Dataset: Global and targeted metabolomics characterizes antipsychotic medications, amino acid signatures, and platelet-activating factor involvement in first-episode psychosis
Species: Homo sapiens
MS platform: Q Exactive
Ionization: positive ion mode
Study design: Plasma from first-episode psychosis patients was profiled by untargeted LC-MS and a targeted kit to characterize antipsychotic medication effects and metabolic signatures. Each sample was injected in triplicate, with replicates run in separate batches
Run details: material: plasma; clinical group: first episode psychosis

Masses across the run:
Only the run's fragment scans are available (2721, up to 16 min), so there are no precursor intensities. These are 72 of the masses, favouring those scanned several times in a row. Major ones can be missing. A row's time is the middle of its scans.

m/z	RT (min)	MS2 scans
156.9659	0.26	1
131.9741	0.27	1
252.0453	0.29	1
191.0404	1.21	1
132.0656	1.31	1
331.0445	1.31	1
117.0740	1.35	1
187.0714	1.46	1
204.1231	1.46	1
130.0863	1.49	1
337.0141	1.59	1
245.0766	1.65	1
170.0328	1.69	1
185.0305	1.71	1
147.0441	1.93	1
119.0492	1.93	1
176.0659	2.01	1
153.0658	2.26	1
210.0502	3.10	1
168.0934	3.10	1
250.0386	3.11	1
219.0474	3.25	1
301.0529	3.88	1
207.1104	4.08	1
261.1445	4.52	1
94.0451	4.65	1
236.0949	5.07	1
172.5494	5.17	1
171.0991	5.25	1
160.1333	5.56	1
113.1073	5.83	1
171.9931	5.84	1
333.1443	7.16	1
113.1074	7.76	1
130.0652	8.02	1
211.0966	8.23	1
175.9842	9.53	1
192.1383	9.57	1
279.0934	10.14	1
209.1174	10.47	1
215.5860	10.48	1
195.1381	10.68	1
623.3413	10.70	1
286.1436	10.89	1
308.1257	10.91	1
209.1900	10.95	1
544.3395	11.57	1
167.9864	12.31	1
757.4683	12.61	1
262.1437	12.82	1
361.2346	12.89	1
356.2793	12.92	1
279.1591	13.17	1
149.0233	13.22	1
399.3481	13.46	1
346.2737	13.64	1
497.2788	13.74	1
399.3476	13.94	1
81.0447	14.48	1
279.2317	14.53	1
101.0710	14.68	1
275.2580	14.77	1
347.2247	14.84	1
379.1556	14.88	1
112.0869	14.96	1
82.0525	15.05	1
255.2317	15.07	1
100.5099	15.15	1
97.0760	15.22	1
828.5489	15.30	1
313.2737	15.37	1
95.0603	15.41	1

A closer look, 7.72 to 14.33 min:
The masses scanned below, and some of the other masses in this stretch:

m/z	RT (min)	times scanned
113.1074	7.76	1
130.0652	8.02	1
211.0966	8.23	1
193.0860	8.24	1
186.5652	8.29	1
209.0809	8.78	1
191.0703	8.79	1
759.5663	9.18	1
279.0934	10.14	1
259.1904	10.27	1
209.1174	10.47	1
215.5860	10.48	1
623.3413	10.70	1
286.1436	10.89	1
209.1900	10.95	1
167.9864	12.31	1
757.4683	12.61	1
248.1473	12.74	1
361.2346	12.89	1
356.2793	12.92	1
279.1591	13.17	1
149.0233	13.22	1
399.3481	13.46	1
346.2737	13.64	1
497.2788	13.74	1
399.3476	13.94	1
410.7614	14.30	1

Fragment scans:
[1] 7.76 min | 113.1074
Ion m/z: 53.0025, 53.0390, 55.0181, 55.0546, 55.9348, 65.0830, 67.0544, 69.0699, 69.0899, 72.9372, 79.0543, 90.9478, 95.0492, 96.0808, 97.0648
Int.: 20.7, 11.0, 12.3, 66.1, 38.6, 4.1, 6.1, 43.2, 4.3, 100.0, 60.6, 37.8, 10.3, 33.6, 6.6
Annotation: Ion formula C6H13N2+; adduct and structure open. Much of the strong signal is not assigned to this ion.

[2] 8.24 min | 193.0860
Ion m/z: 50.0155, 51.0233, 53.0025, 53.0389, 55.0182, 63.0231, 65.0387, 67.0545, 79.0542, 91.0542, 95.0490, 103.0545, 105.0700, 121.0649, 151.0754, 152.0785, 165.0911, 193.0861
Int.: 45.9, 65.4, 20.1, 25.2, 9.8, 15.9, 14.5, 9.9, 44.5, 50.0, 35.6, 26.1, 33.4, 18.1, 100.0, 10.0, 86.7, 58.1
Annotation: Ion formula C11H13O3+; adduct and structure open.
Peaks: 50.0155 C4H2+•; 51.0233 C4H3+; 53.0025 C3HO+; 53.0389 C4H5+; 55.0182 C3H3O+; 63.0231 C5H3+; 65.0387 C5H5+; 67.0545 C5H7+; 79.0542 C6H7+; 91.0542 C7H7+; 95.0490 C6H7O+ loss of C5H6O2; 103.0545 C8H7+ loss of C3H6O3; 105.0700 C8H9+ loss of C3H4O3; 121.0649 C8H9O+ loss of C3H4O2; 151.0754 C9H11O2+ loss of C2H2O; 165.0911 C10H13O2+ loss of CO; 193.0861 precursor

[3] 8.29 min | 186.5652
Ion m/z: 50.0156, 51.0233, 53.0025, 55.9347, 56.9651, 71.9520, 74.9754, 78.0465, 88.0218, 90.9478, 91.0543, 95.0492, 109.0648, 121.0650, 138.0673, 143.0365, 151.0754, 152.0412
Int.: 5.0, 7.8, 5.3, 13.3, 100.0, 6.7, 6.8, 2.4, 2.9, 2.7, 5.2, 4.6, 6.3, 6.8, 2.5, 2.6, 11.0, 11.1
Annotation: Not annotated.

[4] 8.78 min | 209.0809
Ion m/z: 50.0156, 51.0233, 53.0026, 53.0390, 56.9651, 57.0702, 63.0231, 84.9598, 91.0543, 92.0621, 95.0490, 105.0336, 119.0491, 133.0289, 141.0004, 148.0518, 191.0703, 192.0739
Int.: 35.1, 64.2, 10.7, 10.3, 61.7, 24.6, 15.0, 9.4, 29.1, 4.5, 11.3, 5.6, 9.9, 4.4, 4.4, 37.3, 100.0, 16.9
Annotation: Likely 3,4-Dimethoxycinnamic acid, COc1ccc(C=CC(=O)O)cc1OC or a close isomer (C11H12O4, [M+H]+).
Candidates for C11H12O4 [M+H]+, with the chance of each: 3,4-Dimethoxycinnamic acid, COc1ccc(C=CC(=O)O)cc1OC 36%; something else 64%
Peaks: 50.0156 C4H2+•; 51.0233 C4H3+; 53.0026 C3HO+; 53.0390 C4H5+; 57.0702 C4H9+; 63.0231 C5H3+; 91.0543 C7H7+; 95.0490 C6H7O+; 105.0336 C7H5O+; 119.0491 C8H7O+ loss of C3H6O3; 133.0289 C8H5O2+ loss of C3H8O2; 148.0518 C9H8O2+•; 191.0703 C11H11O3+ loss of H2O

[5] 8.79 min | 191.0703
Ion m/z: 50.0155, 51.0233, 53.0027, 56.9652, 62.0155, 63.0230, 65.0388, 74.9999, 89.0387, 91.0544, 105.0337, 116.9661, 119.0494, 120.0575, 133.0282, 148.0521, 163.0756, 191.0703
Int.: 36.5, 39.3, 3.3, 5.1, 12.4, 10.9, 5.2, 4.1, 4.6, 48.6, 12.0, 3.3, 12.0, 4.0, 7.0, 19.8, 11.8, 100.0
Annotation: Elutes with scan 4, and the two masses fit one molecule, C11H12O4, as [M+H]+ there and [M+H-H2O]+ here. That would make the ion C11H11O3+.
Peaks: 50.0155 C4H2+•; 51.0233 C4H3+; 53.0027 C3HO+; 63.0230 C5H3+; 65.0388 C5H5+; 89.0387 C7H5+; 91.0544 C7H7+; 105.0337 C7H5O+ loss of C4H6O2; 119.0494 C8H7O+ loss of C3H4O2; 133.0282 C8H5O2+ loss of C3H6O; 148.0521 C9H8O2+•; 163.0756 C10H11O2+ loss of CO; 191.0703 precursor

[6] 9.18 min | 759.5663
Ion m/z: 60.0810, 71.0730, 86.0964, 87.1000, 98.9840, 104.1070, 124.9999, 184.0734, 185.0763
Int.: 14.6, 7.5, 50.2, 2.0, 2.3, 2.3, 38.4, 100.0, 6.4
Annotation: Small ions: 86.0964 C5H12N+, 60.0810 C3H10N+. Formula candidates: C41H80N2O8P+ 0.25.

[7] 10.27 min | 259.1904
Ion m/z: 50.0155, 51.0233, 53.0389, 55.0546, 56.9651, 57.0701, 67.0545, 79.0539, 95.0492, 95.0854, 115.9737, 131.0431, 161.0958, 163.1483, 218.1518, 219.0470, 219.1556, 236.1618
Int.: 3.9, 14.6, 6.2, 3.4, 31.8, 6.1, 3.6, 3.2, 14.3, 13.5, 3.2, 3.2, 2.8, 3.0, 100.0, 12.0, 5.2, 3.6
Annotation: Ion C14H27O4+, likely [M+H]+ of C14H26O4; structure open.
Peaks: 51.0233 C4H3+; 53.0389 C4H5+; 57.0701 C4H9+; 95.0492 C6H7O+; 95.0854 C7H11+

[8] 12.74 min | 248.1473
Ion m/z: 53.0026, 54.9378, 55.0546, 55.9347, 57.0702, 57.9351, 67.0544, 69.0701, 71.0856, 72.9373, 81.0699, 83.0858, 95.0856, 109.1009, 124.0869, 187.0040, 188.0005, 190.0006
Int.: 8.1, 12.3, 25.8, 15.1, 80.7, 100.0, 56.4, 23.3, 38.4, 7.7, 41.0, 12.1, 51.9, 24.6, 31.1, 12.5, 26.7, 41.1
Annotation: Small ions: 124.0869 C6H10N3+, 109.1009 C8H13+, 95.0856 C7H11+, 83.0858 C6H11+, 81.0699 C6H9+, 71.0856 C5H11+, 69.0701 C5H9+, 67.0544 C5H7+, 57.0702 C4H9+, 55.0546 C4H7+.

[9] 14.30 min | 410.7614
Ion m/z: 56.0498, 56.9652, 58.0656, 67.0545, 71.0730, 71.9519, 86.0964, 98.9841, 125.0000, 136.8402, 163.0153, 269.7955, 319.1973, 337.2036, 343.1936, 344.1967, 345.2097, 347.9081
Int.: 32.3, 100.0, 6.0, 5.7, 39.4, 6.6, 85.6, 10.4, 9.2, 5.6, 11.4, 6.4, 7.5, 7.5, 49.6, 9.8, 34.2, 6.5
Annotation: Small ions: 86.0964 C5H12N+, 67.0545 C5H7+, 58.0656 C3H8N+, 56.0498 C3H6N+.

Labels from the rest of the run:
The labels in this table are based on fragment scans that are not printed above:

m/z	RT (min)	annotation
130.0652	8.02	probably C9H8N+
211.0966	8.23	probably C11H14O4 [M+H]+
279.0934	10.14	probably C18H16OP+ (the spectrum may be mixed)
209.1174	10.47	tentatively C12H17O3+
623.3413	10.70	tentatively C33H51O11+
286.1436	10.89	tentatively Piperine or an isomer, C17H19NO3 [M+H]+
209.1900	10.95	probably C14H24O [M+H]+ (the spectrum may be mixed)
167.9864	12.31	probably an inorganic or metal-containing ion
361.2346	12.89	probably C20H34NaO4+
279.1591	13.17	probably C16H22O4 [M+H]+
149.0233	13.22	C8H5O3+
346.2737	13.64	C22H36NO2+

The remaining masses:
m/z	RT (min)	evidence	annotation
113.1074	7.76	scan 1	probably C6H13N2+ (the spectrum may be mixed)
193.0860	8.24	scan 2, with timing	probably [M+H-H2O]+ of the molecule that gives 211.0966 (C11H14O4)
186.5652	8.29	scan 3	no label
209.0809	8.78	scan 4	likely 3,4-Dimethoxycinnamic acid or an isomer, C11H12O4 [M+H]+
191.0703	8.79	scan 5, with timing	probably [M+H-H2O]+ of the molecule that gives 209.0809 (likely 3,4-Dimethoxycinnamic acid or an isomer)
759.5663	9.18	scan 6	no label
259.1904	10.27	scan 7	probably C14H26O4 [M+H]+
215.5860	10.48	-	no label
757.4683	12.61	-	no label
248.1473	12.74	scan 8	no label
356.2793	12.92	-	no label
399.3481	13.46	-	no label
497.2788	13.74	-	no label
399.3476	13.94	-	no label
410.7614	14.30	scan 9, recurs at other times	no label (perhaps background, or a peak's tail)

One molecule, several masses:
- At 8.23 min, 2 masses probably come from one molecule, C11H14O4: 211.0966 [M+H]+ and 193.0860 [M+H-H2O]+.
- At 8.78 min, 2 masses probably come from one molecule, likely 3,4-Dimethoxycinnamic acid or an isomer (C11H12O4): 209.0809 [M+H]+ and 191.0703 [M+H-H2O]+.